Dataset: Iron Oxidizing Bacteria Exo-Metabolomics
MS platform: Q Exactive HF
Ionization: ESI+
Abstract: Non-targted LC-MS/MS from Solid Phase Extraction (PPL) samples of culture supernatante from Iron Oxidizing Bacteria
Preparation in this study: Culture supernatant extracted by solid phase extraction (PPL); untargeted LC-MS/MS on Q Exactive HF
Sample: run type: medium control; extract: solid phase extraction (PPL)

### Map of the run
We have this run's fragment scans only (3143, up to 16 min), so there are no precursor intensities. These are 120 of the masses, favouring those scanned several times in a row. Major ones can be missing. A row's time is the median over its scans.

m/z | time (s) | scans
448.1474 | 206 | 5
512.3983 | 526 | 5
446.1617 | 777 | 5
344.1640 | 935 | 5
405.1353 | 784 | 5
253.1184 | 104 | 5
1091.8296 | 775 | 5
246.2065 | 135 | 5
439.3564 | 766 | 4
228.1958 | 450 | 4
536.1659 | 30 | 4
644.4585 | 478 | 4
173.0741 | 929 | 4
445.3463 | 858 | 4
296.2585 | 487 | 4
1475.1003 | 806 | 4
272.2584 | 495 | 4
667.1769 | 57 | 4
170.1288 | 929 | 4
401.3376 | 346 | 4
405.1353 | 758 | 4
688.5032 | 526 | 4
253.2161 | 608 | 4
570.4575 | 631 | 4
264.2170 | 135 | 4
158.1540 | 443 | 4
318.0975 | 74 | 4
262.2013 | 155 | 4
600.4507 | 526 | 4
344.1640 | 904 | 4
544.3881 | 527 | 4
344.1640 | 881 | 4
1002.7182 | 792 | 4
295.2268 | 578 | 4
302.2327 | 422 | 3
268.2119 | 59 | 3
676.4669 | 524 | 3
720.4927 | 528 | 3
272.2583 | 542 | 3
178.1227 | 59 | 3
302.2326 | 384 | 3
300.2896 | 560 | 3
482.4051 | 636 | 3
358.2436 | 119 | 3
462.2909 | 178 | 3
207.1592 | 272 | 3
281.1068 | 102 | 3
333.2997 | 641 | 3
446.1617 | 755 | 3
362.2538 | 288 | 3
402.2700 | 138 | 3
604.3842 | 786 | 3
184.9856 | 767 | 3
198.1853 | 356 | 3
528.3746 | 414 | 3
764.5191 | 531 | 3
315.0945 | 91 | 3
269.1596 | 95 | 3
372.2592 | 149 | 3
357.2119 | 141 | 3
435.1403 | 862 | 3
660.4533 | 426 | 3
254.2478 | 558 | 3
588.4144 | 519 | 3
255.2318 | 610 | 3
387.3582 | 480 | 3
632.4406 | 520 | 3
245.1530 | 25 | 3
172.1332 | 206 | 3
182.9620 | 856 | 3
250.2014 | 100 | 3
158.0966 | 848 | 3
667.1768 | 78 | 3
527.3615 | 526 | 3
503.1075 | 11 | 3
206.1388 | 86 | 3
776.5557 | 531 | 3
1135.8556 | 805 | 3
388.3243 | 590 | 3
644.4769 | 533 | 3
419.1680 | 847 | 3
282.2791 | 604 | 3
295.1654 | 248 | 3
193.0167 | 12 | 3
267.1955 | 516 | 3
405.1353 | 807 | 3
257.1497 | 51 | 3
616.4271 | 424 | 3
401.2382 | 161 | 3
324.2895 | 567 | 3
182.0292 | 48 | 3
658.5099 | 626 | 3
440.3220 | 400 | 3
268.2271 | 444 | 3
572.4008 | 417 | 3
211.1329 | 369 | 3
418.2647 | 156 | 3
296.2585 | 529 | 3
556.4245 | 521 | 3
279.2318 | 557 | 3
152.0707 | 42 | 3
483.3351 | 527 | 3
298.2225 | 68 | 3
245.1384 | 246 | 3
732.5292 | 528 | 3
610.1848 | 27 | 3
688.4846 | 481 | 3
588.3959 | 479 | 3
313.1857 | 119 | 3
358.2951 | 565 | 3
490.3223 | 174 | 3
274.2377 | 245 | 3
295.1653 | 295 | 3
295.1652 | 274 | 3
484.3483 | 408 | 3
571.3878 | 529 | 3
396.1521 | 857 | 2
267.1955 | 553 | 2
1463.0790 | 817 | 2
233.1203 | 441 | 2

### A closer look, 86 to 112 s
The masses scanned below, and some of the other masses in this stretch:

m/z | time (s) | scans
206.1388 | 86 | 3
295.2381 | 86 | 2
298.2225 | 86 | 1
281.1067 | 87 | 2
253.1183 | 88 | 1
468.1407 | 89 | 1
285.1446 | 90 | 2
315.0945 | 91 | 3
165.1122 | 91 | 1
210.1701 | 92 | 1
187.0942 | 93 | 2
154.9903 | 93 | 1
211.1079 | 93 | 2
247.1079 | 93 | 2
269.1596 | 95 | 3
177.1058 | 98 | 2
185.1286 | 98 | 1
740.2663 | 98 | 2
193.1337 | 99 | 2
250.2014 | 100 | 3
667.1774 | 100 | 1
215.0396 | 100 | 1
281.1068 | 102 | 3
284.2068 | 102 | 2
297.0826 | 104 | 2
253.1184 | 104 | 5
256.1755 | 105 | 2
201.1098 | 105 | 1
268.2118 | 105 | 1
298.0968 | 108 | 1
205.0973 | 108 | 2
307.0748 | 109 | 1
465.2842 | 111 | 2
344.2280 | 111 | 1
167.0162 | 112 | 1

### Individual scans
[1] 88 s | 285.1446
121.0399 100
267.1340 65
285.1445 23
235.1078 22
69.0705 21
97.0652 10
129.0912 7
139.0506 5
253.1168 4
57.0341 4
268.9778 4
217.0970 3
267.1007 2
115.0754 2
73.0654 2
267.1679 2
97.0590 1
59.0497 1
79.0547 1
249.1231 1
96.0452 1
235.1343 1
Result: Composition C13H21N2O5+; not identified further.
Peak assignments:
  57.0341: C3H5O+
  69.0705: C5H9+
  97.0652: C6H9O+
  121.0399: C6H5N2O+
  129.0912: C7H13O2+
  139.0506: C6H7N2O2+
  235.1078: C12H15N2O3+
  267.1340: C13H19N2O4+
  285.1445: C13H21N2O5+ precursor

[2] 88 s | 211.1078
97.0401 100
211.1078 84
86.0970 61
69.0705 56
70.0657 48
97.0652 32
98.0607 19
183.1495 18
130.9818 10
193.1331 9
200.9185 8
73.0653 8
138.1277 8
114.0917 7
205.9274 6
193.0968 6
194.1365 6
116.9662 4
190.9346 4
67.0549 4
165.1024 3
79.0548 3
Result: Composition C10H15N2O3+; not identified further.
Peak assignments:
  69.0705: C5H9+
  70.0657: C4H8N+
  73.0653: C4H9O+
  86.0970: C5H12N+
  97.0401: C4H5N2O+
  97.0652: C6H9O+
  98.0607: C5H8NO+
  114.0917: C6H12NO+
  211.1078: C10H15N2O3+ precursor

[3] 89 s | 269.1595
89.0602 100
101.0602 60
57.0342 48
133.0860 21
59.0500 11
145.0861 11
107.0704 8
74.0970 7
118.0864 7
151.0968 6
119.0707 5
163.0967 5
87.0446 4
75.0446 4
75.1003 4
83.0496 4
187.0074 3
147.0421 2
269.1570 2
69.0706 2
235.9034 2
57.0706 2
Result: C11H25O7+; most likely C11H24O7 as [M+H]+. No structure assigned.
Peak assignments:
  57.0342: C3H5O+
  59.0500: C3H7O+
  75.0446: C3H7O2+
  87.0446: C4H7O2+
  89.0602: C4H9O2+
  101.0602: C5H9O2+
  107.0704: C4H11O3+
  119.0707: C5H11O3+
  133.0860: C6H13O3+
  145.0861: C7H13O3+
  151.0968: C6H15O4+
  163.0967: C7H15O4+
Chance of each structure for C11H24O7 [M+H]+:
  1,3-bis[2-(2-hydroxyethoxy)ethoxy]propan-2-ol, OCCOCCOCC(O)COCCOCCO (0.21)
  2-[2-[2,3-bis(2-hydroxyethoxy)propoxy]ethoxy]ethanol, OCCOCCOCC(COCCO)OCCO (0.09)
  2-[2-[1,3-bis(2-hydroxyethoxy)propan-2-yloxy]ethoxy]ethanol, OCCOCCOC(COCCO)COCCO (0.07)
  OCCOCCOCC(CO)OCCOCCO (in silico) (0.03)
  not listed (0.60)

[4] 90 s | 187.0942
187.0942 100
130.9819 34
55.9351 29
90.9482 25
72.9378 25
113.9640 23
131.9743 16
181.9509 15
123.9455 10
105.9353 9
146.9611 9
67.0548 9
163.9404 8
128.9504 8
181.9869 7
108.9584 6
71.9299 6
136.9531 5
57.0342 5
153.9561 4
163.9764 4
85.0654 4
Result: Not annotated.

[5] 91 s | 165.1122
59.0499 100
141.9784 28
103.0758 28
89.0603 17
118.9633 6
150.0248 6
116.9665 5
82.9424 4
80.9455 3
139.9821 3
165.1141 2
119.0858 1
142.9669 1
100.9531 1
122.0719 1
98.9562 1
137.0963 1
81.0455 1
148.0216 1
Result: C7H17O4+; most likely C7H16O4 as [M+H]+. No structure assigned. This spectrum alone may not be enough to confirm it.
Peak assignments:
  59.0499: C3H7O+
  89.0603: C4H9O2+
  103.0758: C5H11O2+
  165.1141: C7H17O4+ precursor

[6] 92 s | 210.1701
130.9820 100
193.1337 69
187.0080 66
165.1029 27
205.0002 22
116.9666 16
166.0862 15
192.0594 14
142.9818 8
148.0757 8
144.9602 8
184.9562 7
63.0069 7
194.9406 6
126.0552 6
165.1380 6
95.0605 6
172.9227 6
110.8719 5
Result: Small ions: 95.0605 C5H7N2+.

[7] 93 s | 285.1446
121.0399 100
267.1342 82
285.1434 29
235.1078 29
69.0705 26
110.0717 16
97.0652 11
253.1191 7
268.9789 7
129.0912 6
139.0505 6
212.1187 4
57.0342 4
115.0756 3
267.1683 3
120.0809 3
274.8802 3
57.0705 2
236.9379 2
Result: Composition C13H21N2O5+; not identified further.
Peak assignments:
  57.0342: C3H5O+
  69.0705: C5H9+
  97.0652: C6H9O+
  121.0399: C6H5N2O+
  129.0912: C7H13O2+
  139.0505: C6H7N2O2+
  235.1078: C12H15N2O3+
  253.1191: C12H17N2O4+
  267.1342: C13H19N2O4+
  285.1434: C13H21N2O5+ precursor

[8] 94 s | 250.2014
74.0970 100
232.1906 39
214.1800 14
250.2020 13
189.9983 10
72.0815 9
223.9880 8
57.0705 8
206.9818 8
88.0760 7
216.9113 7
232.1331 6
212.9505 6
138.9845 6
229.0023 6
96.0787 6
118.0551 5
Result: Best ion formula, uncertain: C12H28NO4+.
Peak assignments:
  57.0705: C4H9+
  72.0815: C4H10N+
  74.0970: C4H12N+
  88.0760: C4H10NO+
  214.1800: C12H24NO2+
  232.1906: C12H26NO3+
  250.2020: C12H28NO4+ precursor

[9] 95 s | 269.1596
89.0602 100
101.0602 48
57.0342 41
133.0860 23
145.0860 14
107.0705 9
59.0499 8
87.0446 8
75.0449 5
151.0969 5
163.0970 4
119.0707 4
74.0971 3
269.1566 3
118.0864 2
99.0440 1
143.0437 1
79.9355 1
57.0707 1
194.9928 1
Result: C11H25O7+; most likely C11H24O7 as [M+H]+. No structure assigned.
Peak assignments:
  57.0342: C3H5O+
  59.0499: C3H7O+
  75.0449: C3H7O2+
  87.0446: C4H7O2+
  89.0602: C4H9O2+
  101.0602: C5H9O2+
  107.0705: C4H11O3+
  133.0860: C6H13O3+
  145.0860: C7H13O3+
  151.0969: C6H15O4+
Chance of each structure for C11H24O7 [M+H]+:
  1,3-bis[2-(2-hydroxyethoxy)ethoxy]propan-2-ol, OCCOCCOCC(O)COCCOCCO (0.21)
  2-[2-[2,3-bis(2-hydroxyethoxy)propoxy]ethoxy]ethanol, OCCOCCOCC(COCCO)OCCO (0.09)
  2-[2-[1,3-bis(2-hydroxyethoxy)propan-2-yloxy]ethoxy]ethanol, OCCOCCOC(COCCO)COCCO (0.07)
  OCCOCCOCC(CO)OCCOCCO (in silico) (0.03)
  not listed (0.60)

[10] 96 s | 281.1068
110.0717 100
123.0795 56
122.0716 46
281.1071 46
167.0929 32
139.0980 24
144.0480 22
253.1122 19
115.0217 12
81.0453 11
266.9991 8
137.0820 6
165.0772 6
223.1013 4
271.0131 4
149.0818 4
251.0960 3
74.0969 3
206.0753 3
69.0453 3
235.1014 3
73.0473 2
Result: [M+H]+ of C12H16N4O2S; best candidate, uncertain: Cc1ncc(Cn2c(C)c(CCO)sc2=O)c(N)n1. A better scan would help confirm this.
Peak assignments:
  81.0453: C4H5N2+
  110.0717: C5H8N3+
  115.0217: C5H7OS+
  122.0716: C6H8N3+
  123.0795: C6H9N3+•
  137.0820: C6H9N4+
  139.0980: C6H11N4+
  144.0480: C6H10NOS+
  165.0772: C7H9N4O+
  167.0929: C7H11N4O+
  223.1013: C10H15N4S+
  253.1122: C11H17N4OS+
  281.1071: C12H17N4O2S+ precursor
Chance of each structure for C12H16N4O2S [M+H]+:
  Cc1ncc(Cn2c(C)c(CCO)sc2=O)c(N)n1 (0.59)
  not listed (0.41)

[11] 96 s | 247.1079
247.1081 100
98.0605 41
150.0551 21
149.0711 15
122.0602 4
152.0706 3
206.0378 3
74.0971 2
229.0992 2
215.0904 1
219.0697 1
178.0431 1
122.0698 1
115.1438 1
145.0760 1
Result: C13H15N2O3+; most likely C13H14N2O3 as [M+H]+. No structure assigned.
Peak assignments:
  98.0605: C5H8NO+
  122.0602: C7H8NO+
  149.0711: C8H9N2O+
  150.0551: C8H8NO2+
  152.0706: C8H10NO2+
  247.1081: C13H15N2O3+ precursor

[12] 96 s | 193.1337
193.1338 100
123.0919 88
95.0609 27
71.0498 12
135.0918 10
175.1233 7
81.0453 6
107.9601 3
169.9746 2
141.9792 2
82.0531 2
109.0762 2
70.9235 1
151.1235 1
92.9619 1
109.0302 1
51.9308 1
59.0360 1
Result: Composition C11H17N2O+; not identified further.
Peak assignments:
  71.0498: C4H7O+
  81.0453: C4H5N2+
  95.0609: C5H7N2+
  123.0919: C7H11N2+
  135.0918: C8H11N2+
  175.1233: C11H15N2+
  193.1338: C11H17N2O+ precursor

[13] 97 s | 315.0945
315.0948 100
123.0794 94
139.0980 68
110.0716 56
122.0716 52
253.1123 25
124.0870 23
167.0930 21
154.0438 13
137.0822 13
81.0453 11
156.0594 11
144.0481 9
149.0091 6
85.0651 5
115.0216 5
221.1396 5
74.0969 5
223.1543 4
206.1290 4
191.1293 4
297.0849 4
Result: Tentative formulas, best first: C12H19N4O2S2+, score 0.69. The first would be C12H18N4O2S2 as [M+H]+. Under C12H19N4O2S2+: assigned product ions: 253.1123 C11H17N4OS+, 206.1290 C11H16N3O+, 191.1293 C10H15N4+, 167.0930 C7H11N4O+, 156.0594 C6H10N3S+, 154.0438 C6H8N3S+, 144.0481 C6H10NOS+, 139.0980 C6H11N4+, 137.0822 C6H9N4+, 124.0870 C6H10N3+, 122.0716 C6H8N3+, 115.0216 C5H7OS+, 110.0716 C5H8N3+, 85.0651 C5H9O+, 81.0453 C4H5N2+, 74.0969 C4H12N+.

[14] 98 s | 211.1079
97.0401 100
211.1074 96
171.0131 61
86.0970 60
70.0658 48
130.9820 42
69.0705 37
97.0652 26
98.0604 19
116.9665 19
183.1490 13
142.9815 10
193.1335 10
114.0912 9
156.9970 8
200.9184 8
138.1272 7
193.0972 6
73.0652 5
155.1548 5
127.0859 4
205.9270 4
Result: Composition C10H15N2O3+; not identified further.
Peak assignments:
  69.0705: C5H9+
  70.0658: C4H8N+
  73.0652: C4H9O+
  86.0970: C5H12N+
  97.0401: C4H5N2O+
  97.0652: C6H9O+
  98.0604: C5H8NO+
  114.0912: C6H12NO+
  193.0972: C10H13N2O2+
  211.1074: C10H15N2O3+ precursor

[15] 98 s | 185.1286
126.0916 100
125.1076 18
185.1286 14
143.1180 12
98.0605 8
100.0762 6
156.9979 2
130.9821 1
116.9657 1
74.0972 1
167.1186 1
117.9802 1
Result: Composition C9H17N2O2+; not identified further. Class: Pyrrolidines.
Peak assignments:
  98.0605: C5H8NO+
  100.0762: C5H10NO+
  125.1076: C7H13N2+
  126.0916: C7H12NO+
  143.1180: C7H15N2O+
  185.1286: C9H17N2O2+ precursor

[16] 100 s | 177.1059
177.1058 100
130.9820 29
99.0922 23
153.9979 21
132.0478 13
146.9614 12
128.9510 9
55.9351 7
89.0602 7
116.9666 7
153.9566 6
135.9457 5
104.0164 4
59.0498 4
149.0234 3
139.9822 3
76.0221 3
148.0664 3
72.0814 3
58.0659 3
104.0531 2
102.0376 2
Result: Neutral losses: C2H7N to 132.0478. Small ions: 99.0922 C5H11N2+, 72.0814 C4H10N+, 59.0498 C3H7O+.

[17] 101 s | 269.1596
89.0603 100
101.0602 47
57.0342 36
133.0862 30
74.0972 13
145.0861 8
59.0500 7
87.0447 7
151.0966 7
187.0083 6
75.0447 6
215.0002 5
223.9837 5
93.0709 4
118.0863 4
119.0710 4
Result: C11H25O7+; most likely C11H24O7 as [M+H]+. No structure assigned. Class: Glycerolipids.
Peak assignments:
  57.0342: C3H5O+
  59.0500: C3H7O+
  75.0447: C3H7O2+
  87.0447: C4H7O2+
  89.0603: C4H9O2+
  93.0709: C7H9+
  101.0602: C5H9O2+
  119.0710: C5H11O3+
  133.0862: C6H13O3+
  145.0861: C7H13O3+
  151.0966: C6H15O4+
Chance of each structure for C11H24O7 [M+H]+:
  OCCOCCOCCOCC(O)COCCO (in silico) (0.12)
  OCCOCCOCCOCCOCC(O)CO (0.11)
  not listed (0.77)

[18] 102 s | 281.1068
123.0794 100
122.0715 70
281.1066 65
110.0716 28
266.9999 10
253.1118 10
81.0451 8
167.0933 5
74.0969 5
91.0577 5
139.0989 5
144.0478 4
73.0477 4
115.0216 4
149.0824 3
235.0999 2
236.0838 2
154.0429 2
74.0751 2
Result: Best ion formula, uncertain: C12H17N4O2S+. This ion alone may not settle the call.
Peak assignments:
  74.0969: C4H12N+
  81.0451: C4H5N2+
  91.0577: C4H11S+
  110.0716: C5H8N3+
  122.0715: C6H8N3+
  123.0794: C6H9N3+•
  139.0989: C6H11N4+
  144.0478: C6H10NOS+
  167.0933: C7H11N4O+
  253.1118: C11H17N4OS+
  281.1066: C12H17N4O2S+ precursor

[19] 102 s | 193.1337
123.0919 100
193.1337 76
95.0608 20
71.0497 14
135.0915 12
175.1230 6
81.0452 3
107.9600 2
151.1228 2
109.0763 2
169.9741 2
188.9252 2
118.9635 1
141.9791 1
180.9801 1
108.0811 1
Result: Composition C11H17N2O+; not identified further.
Peak assignments:
  71.0497: C4H7O+
  95.0608: C5H7N2+
  123.0919: C7H11N2+
  135.0915: C8H11N2+
  175.1230: C11H15N2+
  193.1337: C11H17N2O+ precursor

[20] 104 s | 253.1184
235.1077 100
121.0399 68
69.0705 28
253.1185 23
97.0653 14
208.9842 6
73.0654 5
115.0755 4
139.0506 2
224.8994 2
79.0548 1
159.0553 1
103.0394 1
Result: C12H17N2O4+; most likely C12H16N2O4 as [M+H]+. No structure assigned. A better scan would help confirm this.
Peak assignments:
  69.0705: C5H9+
  73.0654: C4H9O+
  97.0653: C6H9O+
  115.0755: C6H11O2+
  121.0399: C6H5N2O+
  235.1077: C12H15N2O3+
  253.1185: C12H17N2O4+ precursor

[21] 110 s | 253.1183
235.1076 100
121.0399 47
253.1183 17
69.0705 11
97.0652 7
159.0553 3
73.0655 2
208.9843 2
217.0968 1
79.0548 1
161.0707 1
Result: C12H17N2O4+; most likely C12H16N2O4 as [M+H]+. No structure assigned.
Peak assignments:
  69.0705: C5H9+
  97.0652: C6H9O+
  121.0399: C6H5N2O+
  235.1076: C12H15N2O3+
  253.1183: C12H17N2O4+ precursor
Chance of each structure for C12H16N2O4 [M+H]+:
  Ser-phe, NC(CO)C(=O)NC(Cc1ccccc1)C(=O)O (0.10)
  not listed (0.90)

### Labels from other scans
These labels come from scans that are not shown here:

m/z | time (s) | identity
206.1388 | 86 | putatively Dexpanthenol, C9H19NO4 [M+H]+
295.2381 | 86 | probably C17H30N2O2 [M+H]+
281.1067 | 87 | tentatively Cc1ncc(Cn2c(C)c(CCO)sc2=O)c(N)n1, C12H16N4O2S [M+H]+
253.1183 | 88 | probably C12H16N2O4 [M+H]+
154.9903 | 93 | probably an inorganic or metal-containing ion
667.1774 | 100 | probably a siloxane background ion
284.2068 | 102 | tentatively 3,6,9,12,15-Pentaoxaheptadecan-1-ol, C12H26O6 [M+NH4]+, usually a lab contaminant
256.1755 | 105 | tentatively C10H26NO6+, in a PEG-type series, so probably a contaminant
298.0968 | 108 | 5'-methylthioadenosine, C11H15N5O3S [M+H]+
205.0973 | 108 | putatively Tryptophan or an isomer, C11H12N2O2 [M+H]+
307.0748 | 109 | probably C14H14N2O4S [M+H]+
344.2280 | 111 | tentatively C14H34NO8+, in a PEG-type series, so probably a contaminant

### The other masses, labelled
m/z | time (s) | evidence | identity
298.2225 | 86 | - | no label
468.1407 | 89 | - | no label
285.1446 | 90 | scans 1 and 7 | C13H21N2O5+
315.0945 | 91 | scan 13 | no label
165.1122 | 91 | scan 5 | probably C7H16O4 [M+H]+
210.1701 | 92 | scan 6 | no label
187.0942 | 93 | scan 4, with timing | probably [M+Na]+ of the molecule that gives 165.1122 (C7H16O4)
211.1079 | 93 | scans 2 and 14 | C10H15N2O3+
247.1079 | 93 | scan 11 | probably C13H14N2O3 [M+H]+
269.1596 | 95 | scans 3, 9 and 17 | probably C11H24O7 [M+H]+, in a PEG-type series, so probably a contaminant
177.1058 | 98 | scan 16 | no label
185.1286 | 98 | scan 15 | C9H17N2O2+
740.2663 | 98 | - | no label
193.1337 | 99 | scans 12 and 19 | C11H17N2O+
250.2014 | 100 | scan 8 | tentatively C12H28NO4+
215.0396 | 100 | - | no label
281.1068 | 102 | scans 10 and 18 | tentatively Cc1ncc(Cn2c(C)c(CCO)sc2=O)c(N)n1, C12H16N4O2S [M+H]+
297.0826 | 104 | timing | probably [M+2Na-H]+ of the molecule that gives 253.1184 (C12H16N2O4)
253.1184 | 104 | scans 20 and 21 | probably C12H16N2O4 [M+H]+
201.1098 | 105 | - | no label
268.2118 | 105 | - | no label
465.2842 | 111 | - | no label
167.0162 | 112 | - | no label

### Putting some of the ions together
- At 91 s, 2 masses probably come from one molecule, C7H16O4: 165.1122 [M+H]+ and 187.0942 [M+Na]+.
- At 104 s, 2 masses probably come from one molecule, C12H16N2O4: 253.1184 [M+H]+ and 297.0826 [M+2Na-H]+.